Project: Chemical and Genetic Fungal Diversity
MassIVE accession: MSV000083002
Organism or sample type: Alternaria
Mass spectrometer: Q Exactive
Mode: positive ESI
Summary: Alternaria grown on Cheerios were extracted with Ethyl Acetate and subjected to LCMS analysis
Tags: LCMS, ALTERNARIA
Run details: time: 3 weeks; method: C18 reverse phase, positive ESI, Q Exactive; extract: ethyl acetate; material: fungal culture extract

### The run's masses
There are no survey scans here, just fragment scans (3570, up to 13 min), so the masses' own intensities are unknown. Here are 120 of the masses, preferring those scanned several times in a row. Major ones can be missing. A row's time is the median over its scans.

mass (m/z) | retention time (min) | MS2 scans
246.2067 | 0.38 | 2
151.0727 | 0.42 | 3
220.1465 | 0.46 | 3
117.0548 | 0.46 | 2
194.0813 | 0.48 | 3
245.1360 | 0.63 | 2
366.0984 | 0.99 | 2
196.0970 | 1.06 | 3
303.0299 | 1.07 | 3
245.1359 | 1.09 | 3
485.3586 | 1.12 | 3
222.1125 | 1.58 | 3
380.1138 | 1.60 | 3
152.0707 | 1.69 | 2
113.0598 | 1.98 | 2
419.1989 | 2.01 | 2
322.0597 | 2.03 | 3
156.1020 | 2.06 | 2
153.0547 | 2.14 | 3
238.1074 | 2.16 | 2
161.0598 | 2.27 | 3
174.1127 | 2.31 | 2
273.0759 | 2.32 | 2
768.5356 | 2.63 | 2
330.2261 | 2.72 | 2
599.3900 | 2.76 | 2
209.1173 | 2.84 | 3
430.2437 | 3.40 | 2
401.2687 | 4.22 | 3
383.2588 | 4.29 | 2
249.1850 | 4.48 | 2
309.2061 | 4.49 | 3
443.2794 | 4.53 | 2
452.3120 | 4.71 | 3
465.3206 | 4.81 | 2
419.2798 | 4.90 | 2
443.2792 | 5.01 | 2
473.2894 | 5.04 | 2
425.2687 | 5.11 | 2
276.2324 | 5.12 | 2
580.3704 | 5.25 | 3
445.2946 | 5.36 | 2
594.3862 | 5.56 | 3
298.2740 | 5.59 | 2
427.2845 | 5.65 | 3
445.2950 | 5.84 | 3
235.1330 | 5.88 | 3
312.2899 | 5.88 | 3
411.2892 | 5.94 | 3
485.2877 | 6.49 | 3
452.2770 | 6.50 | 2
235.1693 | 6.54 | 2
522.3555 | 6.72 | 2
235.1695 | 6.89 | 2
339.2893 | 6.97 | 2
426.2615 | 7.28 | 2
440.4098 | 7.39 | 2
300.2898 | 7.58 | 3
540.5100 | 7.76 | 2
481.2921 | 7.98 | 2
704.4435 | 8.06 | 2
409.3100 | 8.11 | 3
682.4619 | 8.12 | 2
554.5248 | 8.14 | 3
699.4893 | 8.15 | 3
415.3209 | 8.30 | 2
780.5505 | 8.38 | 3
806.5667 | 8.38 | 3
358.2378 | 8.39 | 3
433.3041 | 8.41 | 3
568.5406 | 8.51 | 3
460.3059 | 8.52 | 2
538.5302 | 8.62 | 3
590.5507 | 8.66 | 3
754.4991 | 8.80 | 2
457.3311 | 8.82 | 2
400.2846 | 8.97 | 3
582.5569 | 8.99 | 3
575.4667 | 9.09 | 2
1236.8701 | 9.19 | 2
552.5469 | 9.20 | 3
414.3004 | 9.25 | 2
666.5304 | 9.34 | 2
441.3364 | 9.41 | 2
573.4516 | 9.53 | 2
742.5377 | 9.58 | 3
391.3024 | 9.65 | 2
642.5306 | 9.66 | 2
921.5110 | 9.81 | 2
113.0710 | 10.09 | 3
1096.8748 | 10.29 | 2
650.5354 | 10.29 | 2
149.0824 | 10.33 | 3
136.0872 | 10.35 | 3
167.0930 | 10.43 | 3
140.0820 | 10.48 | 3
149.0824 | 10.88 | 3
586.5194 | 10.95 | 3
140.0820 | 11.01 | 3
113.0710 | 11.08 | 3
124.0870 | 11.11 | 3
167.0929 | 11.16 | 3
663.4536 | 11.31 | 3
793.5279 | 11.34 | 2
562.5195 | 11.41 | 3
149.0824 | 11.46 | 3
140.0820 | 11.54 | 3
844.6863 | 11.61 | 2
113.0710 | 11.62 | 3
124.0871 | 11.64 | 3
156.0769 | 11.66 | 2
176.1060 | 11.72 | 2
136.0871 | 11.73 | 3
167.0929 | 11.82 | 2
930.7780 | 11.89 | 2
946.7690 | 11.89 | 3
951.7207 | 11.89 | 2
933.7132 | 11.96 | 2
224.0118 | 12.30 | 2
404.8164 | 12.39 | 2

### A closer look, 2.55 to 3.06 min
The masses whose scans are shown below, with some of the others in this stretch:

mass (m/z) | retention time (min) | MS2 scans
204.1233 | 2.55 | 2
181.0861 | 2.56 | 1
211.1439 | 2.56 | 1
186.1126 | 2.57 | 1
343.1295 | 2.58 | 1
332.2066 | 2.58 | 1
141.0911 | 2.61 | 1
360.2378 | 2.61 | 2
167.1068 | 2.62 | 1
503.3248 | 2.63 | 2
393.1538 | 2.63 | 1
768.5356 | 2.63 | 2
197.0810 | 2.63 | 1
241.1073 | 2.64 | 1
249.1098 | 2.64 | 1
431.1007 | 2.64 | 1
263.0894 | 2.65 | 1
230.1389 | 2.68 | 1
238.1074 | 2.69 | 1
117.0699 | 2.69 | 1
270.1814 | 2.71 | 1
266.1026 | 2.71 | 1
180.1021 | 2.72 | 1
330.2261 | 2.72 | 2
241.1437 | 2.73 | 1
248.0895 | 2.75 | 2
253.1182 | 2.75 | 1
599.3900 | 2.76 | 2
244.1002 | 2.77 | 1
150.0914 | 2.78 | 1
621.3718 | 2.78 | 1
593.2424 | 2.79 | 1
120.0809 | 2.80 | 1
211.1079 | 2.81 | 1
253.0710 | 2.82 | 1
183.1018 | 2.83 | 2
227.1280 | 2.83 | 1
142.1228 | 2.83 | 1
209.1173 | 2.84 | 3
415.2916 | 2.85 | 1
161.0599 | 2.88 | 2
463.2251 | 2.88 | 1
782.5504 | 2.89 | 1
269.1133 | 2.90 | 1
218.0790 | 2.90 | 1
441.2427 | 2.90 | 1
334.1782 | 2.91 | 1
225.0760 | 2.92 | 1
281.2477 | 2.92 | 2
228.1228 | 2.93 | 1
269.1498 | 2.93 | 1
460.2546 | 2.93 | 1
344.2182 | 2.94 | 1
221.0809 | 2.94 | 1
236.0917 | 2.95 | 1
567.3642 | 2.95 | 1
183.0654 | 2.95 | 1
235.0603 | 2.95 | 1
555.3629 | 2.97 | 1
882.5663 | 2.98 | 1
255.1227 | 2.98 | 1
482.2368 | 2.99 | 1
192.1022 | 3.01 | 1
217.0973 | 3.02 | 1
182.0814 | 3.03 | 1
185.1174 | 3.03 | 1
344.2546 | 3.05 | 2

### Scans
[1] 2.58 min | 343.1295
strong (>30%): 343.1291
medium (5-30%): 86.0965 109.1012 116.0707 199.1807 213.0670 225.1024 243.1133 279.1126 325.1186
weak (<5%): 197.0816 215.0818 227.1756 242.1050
Ion formula probably C18H19N2O5+. This scan alone may not settle the call.
Peak formulas, by exact mass: 86.0965 C5H12N+ | 109.1012 C8H13+ | 116.0707 C5H10NO2+ | 197.0816 C10H13O4+ loss of C8H6N2O | 215.0818 C12H11N2O2+ loss of C6H8O3 | 225.1024 C14H13N2O+ loss of C4H6O4 | 242.1050 C14H14N2O2+• | 243.1133 C14H15N2O2+ loss of C4H4O3 | 279.1126 C17H15N2O2+ loss of CH2O2 + H2O | 325.1186 C18H17N2O4+ loss of H2O | 343.1291 C18H19N2O5+ precursor

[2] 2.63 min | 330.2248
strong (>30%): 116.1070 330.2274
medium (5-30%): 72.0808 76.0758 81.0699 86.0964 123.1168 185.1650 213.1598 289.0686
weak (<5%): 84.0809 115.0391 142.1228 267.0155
Fragments with one fitting formula: 123.1168 C9H15+, 116.1070 C6H14NO+, 86.0964 C5H12N+, 81.0699 C6H9+, 76.0758 C3H10NO+, 72.0808 C4H10N+.

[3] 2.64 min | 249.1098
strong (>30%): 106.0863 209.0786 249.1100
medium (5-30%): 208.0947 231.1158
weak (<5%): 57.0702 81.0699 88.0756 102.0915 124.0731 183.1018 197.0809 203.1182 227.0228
The ion is C12H18NaO4+. Another ion of the same compound would help confirm this.

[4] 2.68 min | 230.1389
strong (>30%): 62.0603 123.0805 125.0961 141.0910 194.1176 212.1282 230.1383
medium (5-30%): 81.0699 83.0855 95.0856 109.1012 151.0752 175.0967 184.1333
The ion is C11H20NO4+.
Peak formulas, by exact mass: 62.0603 C2H8NO+ loss of C9H12O3 | 81.0699 C6H9+ loss of C5H11NO4 | 83.0855 C6H11+ loss of C5H9NO4 | 95.0856 C7H11+ loss of C4H9NO4 | 109.1012 C8H13+ loss of C3H7NO4 | 123.0805 C8H11O+ loss of C3H9NO3 | 125.0961 C8H13O+ loss of C3H7NO3 | 141.0910 C8H13O2+ loss of C3H7NO2 | 151.0752 C9H11O2+ | 175.0967 C8H15O4+ loss of C3H5N | 184.1333 C10H18NO2+ loss of CH2O2 | 194.1176 C11H16NO2+ loss of 2 H2O | 212.1282 C11H18NO3+ loss of H2O | 230.1383 C11H20NO4+ precursor

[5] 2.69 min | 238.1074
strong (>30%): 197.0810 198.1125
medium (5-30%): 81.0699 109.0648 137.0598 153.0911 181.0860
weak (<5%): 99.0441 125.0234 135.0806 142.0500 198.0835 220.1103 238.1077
The ion is C12H16NO4+.
Peak formulas, by exact mass: 81.0699 C6H9+ loss of C6H7NO4 | 109.0648 C7H9O+ loss of C5H7NO3 | 125.0234 C6H5O3+ loss of C6H11NO | 137.0598 C8H9O2+ loss of C4H7NO2 | 142.0500 C6H8NO3+ loss of C6H8O | 153.0911 C9H13O2+ loss of C3H3NO2 | 181.0860 C10H13O3+ loss of C2H3NO | 197.0810 C10H13O4+ loss of C2H3N | 238.1077 C12H16NO4+ precursor

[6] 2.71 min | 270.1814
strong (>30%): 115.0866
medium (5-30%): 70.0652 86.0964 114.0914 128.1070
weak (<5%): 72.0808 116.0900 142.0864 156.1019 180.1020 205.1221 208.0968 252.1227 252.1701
Likely formula C13H23N3O3 ([M+H]+, ion C13H24N3O3+). Class: Carboxylic acids and derivatives.
Peak formulas, by exact mass: 70.0652 C4H8N+ | 86.0964 C5H12N+ loss of C8H12N2O3 | 114.0914 C6H12NO+ loss of C7H12N2O2 | 115.0866 C5H11N2O+ loss of C8H13NO2 | 128.1070 C7H14NO+ loss of C6H10N2O2 | 156.1019 C8H14NO2+ loss of C5H10N2O

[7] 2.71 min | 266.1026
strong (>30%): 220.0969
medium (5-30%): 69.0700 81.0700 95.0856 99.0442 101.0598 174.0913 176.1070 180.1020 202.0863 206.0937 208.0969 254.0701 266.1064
Likely formula C13H15NO5 ([M+H]+, ion C13H16NO5+).
Peak formulas, by exact mass: 69.0700 C5H9+ loss of C8H7NO5 | 81.0700 C6H9+ loss of C7H7NO5 | 95.0856 C7H11+ loss of C6H5NO5 | 99.0442 C5H7O2+ loss of C8H9NO3 | 101.0598 C5H9O2+ loss of C8H7NO3 | 174.0913 C11H12NO+ loss of C2H4O4 | 176.1070 C11H14NO+ loss of C2H2O4 | 180.1020 C10H14NO2+ loss of C3H2O3 | 202.0863 C12H12NO2+ loss of CH2O2 + H2O | 206.0937 C12H14O3+• | 208.0969 C11H14NO3+ loss of C2H2O2 | 220.0969 C12H14NO3+ loss of CH2O2

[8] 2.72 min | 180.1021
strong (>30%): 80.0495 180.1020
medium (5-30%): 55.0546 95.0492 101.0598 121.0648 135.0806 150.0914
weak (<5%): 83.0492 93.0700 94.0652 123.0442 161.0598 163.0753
The ion is C10H14NO2+.
Peak formulas, by exact mass: 55.0546 C4H7+ loss of C6H7NO2 | 80.0495 C5H6N+ loss of C5H8O2 | 83.0492 C5H7O+ loss of C5H7NO | 93.0700 C7H9+ loss of C3H5NO2 | 94.0652 C6H8N+ loss of C4H6O2 | 95.0492 C6H7O+ loss of C4H7NO | 101.0598 C5H9O2+ loss of C5H5N | 121.0648 C8H9O+ loss of C2H5NO | 123.0442 C7H7O2+ loss of C3H7N | 135.0806 C9H11O+ loss of CH3NO | 150.0914 C9H12NO+ loss of CH2O | 163.0753 C10H11O2+ loss of NH3 | 180.1020 C10H14NO2+ precursor

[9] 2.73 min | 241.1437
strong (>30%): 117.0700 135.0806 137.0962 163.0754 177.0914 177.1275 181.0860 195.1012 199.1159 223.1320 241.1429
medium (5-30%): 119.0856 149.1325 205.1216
Likely formula C13H20O4 ([M+H]+, ion C13H21O4+).
Peak formulas, by exact mass: 117.0700 C9H9+ | 119.0856 C9H11+ loss of C4H10O4 | 135.0806 C9H11O+ loss of C4H10O3 | 137.0962 C9H13O+ loss of C4H8O3 | 149.1325 C11H17+ loss of C2H4O4 | 163.0754 C10H11O2+ | 177.0914 C11H13O2+ | 177.1275 C12H17O+ loss of CH2O2 + H2O | 181.0860 C10H13O3+ loss of C3H8O | 195.1012 C11H15O3+ loss of C2H6O | 205.1216 C13H17O2+ loss of 2 H2O | 223.1320 C13H19O3+ loss of H2O | 241.1429 C13H21O4+ precursor

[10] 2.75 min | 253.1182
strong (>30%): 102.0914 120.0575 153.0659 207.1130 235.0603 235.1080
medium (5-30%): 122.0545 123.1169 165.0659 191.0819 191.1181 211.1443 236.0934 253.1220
The ion is C12H17N2O4+.
Peak formulas, by exact mass: 102.0914 C5H12NO+ loss of C7H5NO3 | 120.0575 C8H8O+• | 123.1169 C9H15+ loss of C3H2N2O4 | 153.0659 C7H9N2O2+ loss of C5H8O2 | 165.0659 C8H9N2O2+ loss of C4H8O2 | 191.0819 C10H11N2O2+ loss of C2H6O2 | 191.1181 C11H15N2O+ loss of CH2O3 | 207.1130 C11H15N2O2+ loss of CH2O2 | 235.1080 C12H15N2O3+ loss of H2O

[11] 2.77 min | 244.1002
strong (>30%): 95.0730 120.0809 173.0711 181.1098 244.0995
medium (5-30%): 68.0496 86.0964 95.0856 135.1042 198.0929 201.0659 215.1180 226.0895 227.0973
Mass differences fit H2O to 226.0895. Fragments with one fitting formula: 120.0809 C8H10N+, 95.0856 C7H11+, 86.0964 C5H12N+, 68.0496 C4H6N+.

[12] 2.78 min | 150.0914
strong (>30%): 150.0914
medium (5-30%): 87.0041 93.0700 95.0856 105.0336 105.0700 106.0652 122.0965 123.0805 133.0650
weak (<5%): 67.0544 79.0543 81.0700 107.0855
The ion is C9H12NO+.
Peak formulas, by exact mass: 67.0544 C5H7+ loss of C4H5NO | 79.0543 C6H7+ loss of C3H5NO | 81.0700 C6H9+ loss of C3H3NO | 93.0700 C7H9+ loss of C2H3NO | 95.0856 C7H11+ loss of C2HNO | 105.0336 C7H5O+ loss of C2H7N | 105.0700 C8H9+ loss of CH3NO | 106.0652 C7H8N+ loss of C2H4O | 107.0855 C8H11+ loss of HNCO | 122.0965 C8H12N+ loss of CO | 123.0805 C8H11O+ loss of HCN | 133.0650 C9H9O+ loss of NH3 | 150.0914 C9H12NO+ precursor

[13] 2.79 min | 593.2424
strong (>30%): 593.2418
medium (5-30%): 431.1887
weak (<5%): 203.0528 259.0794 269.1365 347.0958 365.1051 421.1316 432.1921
Likely formula C24H42O15 ([M+Na]+, ion C24H42NaO15+).
Peak formulas, by exact mass: 269.1365 C12H22NaO5+ | 347.0958 C12H20NaO10+ | 365.1051 C12H22NaO11+ | 421.1316 C15H26NaO12+ loss of C9H16O3 | 431.1887 C18H32NaO10+ loss of C6H10O5 | 593.2418 C24H42NaO15+ precursor

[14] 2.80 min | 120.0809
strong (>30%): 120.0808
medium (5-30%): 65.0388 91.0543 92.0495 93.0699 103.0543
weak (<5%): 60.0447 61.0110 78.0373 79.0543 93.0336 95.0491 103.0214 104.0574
The ion is C8H10N+.
Peak formulas, by exact mass: 65.0388 C5H5+ loss of C3H5N | 79.0543 C6H7+ loss of C2H3N | 91.0543 C7H7+ loss of CH3N | 92.0495 C6H6N+ loss of C2H4 | 93.0699 C7H9+ loss of HCN | 103.0543 C8H7+ loss of NH3 | 120.0808 C8H10N+ precursor

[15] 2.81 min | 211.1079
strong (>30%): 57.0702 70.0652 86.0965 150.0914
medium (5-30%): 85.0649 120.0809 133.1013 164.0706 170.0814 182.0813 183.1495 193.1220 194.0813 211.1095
The ion is C10H15N2O3+.
Peak formulas, by exact mass: 57.0702 C4H9+ loss of C6H6N2O3 | 70.0652 C4H8N+ loss of C6H7NO3 | 85.0649 C5H9O+ loss of C5H6N2O2 | 86.0965 C5H12N+ loss of C5H3NO3 | 120.0809 C8H10N+ loss of C2H5NO3 | 150.0914 C9H12NO+ loss of CH3NO2 | 164.0706 C9H10NO2+ loss of CH5NO | 170.0814 C8H12NO3+ loss of C2H3N | 182.0813 C9H12NO3+ loss of CH3N | 194.0813 C10H12NO3+ loss of NH3 | 211.1095 C10H15N2O3+ precursor

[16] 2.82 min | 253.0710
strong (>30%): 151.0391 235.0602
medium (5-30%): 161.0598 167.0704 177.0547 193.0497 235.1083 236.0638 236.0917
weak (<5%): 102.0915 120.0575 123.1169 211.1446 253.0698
Likely formula C12H12O6 ([M+H]+, ion C12H13O6+).
Peak formulas, by exact mass: 151.0391 C8H7O3+ loss of C4H6O3 | 161.0598 C10H9O2+ loss of C2H4O4 | 167.0704 C9H11O3+ loss of C3H2O3 | 177.0547 C10H9O3+ loss of C2H4O3 | 193.0497 C10H9O4+ loss of C2H4O2 | 235.0602 C12H11O5+ loss of H2O | 253.0698 C12H13O6+ precursor

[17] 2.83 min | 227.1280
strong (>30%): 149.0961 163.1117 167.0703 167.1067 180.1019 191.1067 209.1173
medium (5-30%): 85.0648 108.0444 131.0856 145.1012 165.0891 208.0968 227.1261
Mass differences fit H2O to 209.1173, 2 H2O to 191.1067, C2H4O2 to 167.1067, CH2O2 + H2O to 163.1117. Fragments with one fitting formula: 163.1117 C11H15O+, 149.0961 C10H13O+, 85.0648 C5H9O+.

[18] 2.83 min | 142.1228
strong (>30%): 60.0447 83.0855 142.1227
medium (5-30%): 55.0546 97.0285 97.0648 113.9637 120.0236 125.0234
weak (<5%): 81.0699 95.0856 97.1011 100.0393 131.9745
Likely formula C8H15NO ([M+H]+, ion C8H16NO+).
Possible structures for C8H15NO [M+H]+ (probability): N-Cyclohexylacetamide, CC(=O)NC1CCCCC1 (47%) | none of these (53%)
Peak formulas, by exact mass: 55.0546 C4H7+ loss of C4H9NO | 60.0447 C2H6NO+ loss of C6H10 | 83.0855 C6H11+ loss of C2H5NO | 95.0856 C7H11+ loss of CH5NO | 97.0648 C6H9O+ loss of C2H7N | 142.1227 C8H16NO+ precursor

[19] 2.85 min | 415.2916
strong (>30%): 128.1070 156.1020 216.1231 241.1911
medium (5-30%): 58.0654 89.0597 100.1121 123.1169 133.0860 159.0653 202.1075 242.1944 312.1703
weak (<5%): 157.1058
Candidate ion formulas, none certain: C20H39N4O5+, score 0.57. Top candidate: [M+H]+ of C20H38N4O5. Assuming C20H39N4O5+: assigned product ions: 241.1911 C13H25N2O2+, 216.1231 C10H18NO4+, 202.1075 C9H16NO4+, 159.0653 C7H11O4+, 156.1020 C8H14NO2+, 128.1070 C7H14NO+, 123.1169 C9H15+, 100.1121 C6H14N+, 58.0654 C3H8N+.

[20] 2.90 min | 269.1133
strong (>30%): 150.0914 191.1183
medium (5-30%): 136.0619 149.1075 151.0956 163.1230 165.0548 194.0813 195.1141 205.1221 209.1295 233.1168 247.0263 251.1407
Mass differences fit C2H2O3 to 195.1141. Fragments with one fitting formula: 163.1230 C10H15N2+, 150.0914 C9H12NO+, 149.1075 C9H13N2+, 136.0619 C5H6N5+. Candidate ion formulas, none certain: C12H17N2O5+, score 0.13.

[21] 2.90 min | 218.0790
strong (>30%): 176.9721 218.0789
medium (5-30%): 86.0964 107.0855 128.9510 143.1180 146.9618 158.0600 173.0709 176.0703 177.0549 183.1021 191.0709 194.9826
The ion is C10H13NNaO3+. Another ion of the same compound would help confirm this.

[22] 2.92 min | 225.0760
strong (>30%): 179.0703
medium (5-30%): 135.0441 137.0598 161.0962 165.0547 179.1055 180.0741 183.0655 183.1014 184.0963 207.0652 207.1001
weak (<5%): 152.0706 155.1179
Likely formula C11H12O5 ([M+H]+, ion C11H13O5+).
Peak formulas, by exact mass: 135.0441 C8H7O2+ loss of C3H6O3 | 137.0598 C8H9O2+ loss of C3H4O3 | 165.0547 C9H9O3+ loss of C2H4O2 | 179.0703 C10H11O3+ loss of CH2O2 | 183.0655 C9H11O4+ loss of C2H2O | 207.0652 C11H11O4+ loss of H2O

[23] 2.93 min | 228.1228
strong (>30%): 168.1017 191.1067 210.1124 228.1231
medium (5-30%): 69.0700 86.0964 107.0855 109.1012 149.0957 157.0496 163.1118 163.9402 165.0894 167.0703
Likely formula C11H17NO4 ([M+H]+, ion C11H18NO4+).
Peak formulas, by exact mass: 69.0700 C5H9+ loss of C6H9NO4 | 86.0964 C5H12N+ loss of C6H6O4 | 107.0855 C8H11+ loss of C3H7NO4 | 109.1012 C8H13+ loss of C3H5NO4 | 149.0957 C10H13O+ loss of CH5NO3 | 157.0496 C7H9O4+ loss of C4H9N | 167.0703 C9H11O3+ loss of C2H7NO | 168.1017 C9H14NO2+ loss of C2H4O2 | 210.1124 C11H16NO3+ loss of H2O | 228.1231 C11H18NO4+ precursor

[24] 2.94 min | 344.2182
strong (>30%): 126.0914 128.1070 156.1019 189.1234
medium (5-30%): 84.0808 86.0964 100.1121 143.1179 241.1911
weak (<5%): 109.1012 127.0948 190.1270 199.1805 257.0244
Likely formula C16H29N3O5 ([M+H]+, ion C16H30N3O5+).
Peak formulas, by exact mass: 84.0808 C5H10N+ | 86.0964 C5H12N+ | 100.1121 C6H14N+ | 109.1012 C8H13+ | 126.0914 C7H12NO+ | 128.1070 C7H14NO+ | 143.1179 C7H15N2O+ | 156.1019 C8H14NO2+ loss of C8H16N2O3 | 189.1234 C8H17N2O3+ loss of C8H13NO2 | 199.1805 C11H23N2O+ loss of C5H7NO4 | 241.1911 C13H25N2O2+ loss of C3H5NO3

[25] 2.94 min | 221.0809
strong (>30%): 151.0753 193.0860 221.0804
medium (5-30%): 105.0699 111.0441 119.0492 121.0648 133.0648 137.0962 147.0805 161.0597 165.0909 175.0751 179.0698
The ion is C12H13O4+.
Peak formulas, by exact mass: 105.0699 C8H9+ loss of C4H4O4 | 111.0441 C6H7O2+ loss of C6H6O2 | 119.0492 C8H7O+ loss of C4H6O3 | 121.0648 C8H9O+ loss of C4H4O3 | 133.0648 C9H9O+ loss of C3H4O3 | 137.0962 C9H13O+ loss of C3O3 | 147.0805 C10H11O+ loss of C2H2O3 | 151.0753 C9H11O2+ loss of C3H2O2 | 161.0597 C10H9O2+ loss of C2H4O2 | 165.0909 C10H13O2+ loss of C2O2 | 175.0751 C11H11O2+ loss of CH2O2 | 179.0698 C10H11O3+ loss of C2H2O | 193.0860 C11H13O3+ loss of CO | 221.0804 C12H13O4+ precursor

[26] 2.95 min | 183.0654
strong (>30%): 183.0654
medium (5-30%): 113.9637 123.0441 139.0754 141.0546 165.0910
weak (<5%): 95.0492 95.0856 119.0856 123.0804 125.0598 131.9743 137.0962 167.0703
The ion is C9H11O4+.
Peak formulas, by exact mass: 95.0492 C6H7O+ loss of C3H4O3 | 95.0856 C7H11+ loss of C2O4 | 123.0441 C7H7O2+ loss of C2H4O2 | 125.0598 C7H9O2+ loss of C2H2O2 | 139.0754 C8H11O2+ loss of CO2 | 141.0546 C7H9O3+ loss of C2H2O | 183.0654 C9H11O4+ precursor

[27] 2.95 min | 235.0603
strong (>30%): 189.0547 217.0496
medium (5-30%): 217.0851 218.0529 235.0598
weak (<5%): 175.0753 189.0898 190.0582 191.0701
Likely formula C12H10O5 ([M+H]+, ion C12H11O5+).
Possible structures for C12H10O5 [M+H]+ (probability): Cc1cc(=O)c2c(CC(=O)O)cc(O)cc2o1 (12%) | Anhydrobrazilic Acid, COc1ccc2c(=O)c(CC(=O)O)coc2c1 (8%) | 6-acetyl-5,7-dihydroxy-2-methylchromen-4-one, CC(=O)c1c(O)cc2oc(C)cc(=O)c2c1O (4%) | none of these (76%)
Peak formulas, by exact mass: 189.0547 C11H9O3+ loss of CH2O2 | 217.0496 C12H9O4+ loss of H2O | 235.0598 C12H11O5+ precursor

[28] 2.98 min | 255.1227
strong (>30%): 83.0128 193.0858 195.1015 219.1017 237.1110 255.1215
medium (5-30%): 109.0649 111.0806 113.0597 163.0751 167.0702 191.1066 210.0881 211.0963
Likely formula C13H18O5 ([M+H]+, ion C13H19O5+).
Possible structures for C13H18O5 [M+H]+ (probability): CC(=CC(C)(O)C(C)O)c1cc(O)c(C)c(=O)o1 (in silico) (11%) | none of these (89%)
Peak formulas, by exact mass: 83.0128 C4H3O2+ loss of C9H16O3 | 109.0649 C7H9O+ loss of C6H10O4 | 111.0806 C7H11O+ loss of C6H8O4 | 113.0597 C6H9O2+ loss of C7H10O3 | 163.0751 C10H11O2+ loss of C3H8O3 | 167.0702 C9H11O3+ loss of C4H8O2 | 191.1066 C12H15O2+ loss of CH2O2 + H2O | 193.0858 C11H13O3+ loss of C2H6O2 | 195.1015 C11H15O3+ loss of C2H4O2 | 210.0881 C11H14O4+• | 211.0963 C11H15O4+ loss of C2H4O | 219.1017 C13H15O3+ loss of 2 H2O | 255.1215 C13H19O5+ precursor

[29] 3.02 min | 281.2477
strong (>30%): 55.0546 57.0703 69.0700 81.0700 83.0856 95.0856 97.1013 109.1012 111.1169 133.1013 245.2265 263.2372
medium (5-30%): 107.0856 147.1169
FA 18:2, C18H32O2, [M+H]+ (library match). (fatty acid).
Peak formulas, by exact mass: 57.0703 C4H9+ | 69.0700 C5H9+ | 81.0700 C6H9+ | 83.0856 C6H11+ loss of C12H22O2 | 95.0856 C7H11+ loss of C11H22O2 | 97.1013 C7H13+ loss of C11H20O2 | 107.0856 C8H11+ loss of C10H22O2 | 109.1012 C8H13+ loss of C10H20O2 | 111.1169 C8H15+ loss of C10H18O2 | 133.1013 C10H13+ | 147.1169 C11H15+ | 245.2265 C18H29+ loss of 2 H2O | 263.2372 C18H31O+ loss of H2O

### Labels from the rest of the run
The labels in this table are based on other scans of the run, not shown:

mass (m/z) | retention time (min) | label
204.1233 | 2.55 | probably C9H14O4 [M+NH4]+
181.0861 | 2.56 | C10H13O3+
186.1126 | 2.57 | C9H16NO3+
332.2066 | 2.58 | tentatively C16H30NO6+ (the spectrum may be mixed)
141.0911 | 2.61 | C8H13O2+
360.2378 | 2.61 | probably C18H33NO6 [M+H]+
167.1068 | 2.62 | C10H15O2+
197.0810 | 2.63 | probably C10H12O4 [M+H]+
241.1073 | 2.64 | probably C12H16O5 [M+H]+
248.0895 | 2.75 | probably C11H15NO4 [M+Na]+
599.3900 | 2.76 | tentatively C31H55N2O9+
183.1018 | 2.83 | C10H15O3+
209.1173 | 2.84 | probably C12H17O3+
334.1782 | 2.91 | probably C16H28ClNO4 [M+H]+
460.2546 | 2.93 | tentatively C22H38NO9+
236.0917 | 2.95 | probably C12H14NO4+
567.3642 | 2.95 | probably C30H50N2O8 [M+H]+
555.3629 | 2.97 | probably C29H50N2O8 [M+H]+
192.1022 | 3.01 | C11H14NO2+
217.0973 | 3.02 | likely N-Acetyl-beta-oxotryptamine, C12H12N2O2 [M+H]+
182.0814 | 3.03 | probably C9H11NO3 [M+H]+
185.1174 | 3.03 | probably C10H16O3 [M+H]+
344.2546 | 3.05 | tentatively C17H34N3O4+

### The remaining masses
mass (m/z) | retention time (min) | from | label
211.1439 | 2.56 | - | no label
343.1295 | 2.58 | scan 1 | tentatively C18H19N2O5+
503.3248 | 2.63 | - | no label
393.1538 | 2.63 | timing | probably [2M+H]+ of the molecule that gives 197.0810 (C10H12O4)
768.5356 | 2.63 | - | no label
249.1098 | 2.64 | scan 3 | probably C12H18NaO4+
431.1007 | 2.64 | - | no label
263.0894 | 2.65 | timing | probably [M+Na]+ of the molecule that gives 241.1073 (C12H16O5)
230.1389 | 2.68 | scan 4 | C11H20NO4+
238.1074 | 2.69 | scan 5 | C12H16NO4+
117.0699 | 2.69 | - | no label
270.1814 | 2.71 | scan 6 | probably C13H23N3O3 [M+H]+
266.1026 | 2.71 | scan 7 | probably C13H15NO5 [M+H]+
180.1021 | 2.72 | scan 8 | C10H14NO2+
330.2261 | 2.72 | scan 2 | no label
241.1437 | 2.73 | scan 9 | probably C13H20O4 [M+H]+
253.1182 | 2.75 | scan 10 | C12H17N2O4+
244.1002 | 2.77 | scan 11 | no label
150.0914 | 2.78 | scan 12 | C9H12NO+
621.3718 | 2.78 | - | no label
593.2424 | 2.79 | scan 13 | probably C24H42O15 [M+Na]+
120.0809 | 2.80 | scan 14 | C8H10N+
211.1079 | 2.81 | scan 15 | C10H15N2O3+
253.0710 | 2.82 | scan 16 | probably C12H12O6 [M+H]+
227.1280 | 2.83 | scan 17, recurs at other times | no label (perhaps background, or a peak's tail)
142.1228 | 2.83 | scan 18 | probably C8H15NO [M+H]+
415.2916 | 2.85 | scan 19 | no label
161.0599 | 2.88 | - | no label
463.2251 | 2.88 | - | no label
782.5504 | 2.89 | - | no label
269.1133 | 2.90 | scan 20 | no label
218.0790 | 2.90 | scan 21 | probably C10H13NNaO3+
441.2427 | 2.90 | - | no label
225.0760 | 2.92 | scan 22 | probably C11H12O5 [M+H]+
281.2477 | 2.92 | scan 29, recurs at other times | putatively FA 18:2, C18H32O2 [M+H]+ (perhaps background, or a peak's tail)
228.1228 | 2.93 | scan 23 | probably C11H17NO4 [M+H]+
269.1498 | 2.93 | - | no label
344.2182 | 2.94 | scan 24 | probably C16H29N3O5 [M+H]+
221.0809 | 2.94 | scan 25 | C12H13O4+
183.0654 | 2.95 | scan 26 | C9H11O4+
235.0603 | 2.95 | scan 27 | probably C12H10O5 [M+H]+
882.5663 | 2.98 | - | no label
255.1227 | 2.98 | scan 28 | probably C13H18O5 [M+H]+
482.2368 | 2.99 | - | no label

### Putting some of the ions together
- At 2.63 min, 2 masses probably come from one molecule, C10H12O4: 197.0810 [M+H]+ and 393.1538 [2M+H]+.
- At 2.64 min, 2 masses probably come from one molecule, C12H16O5: 241.1073 [M+H]+ and 263.0894 [M+Na]+.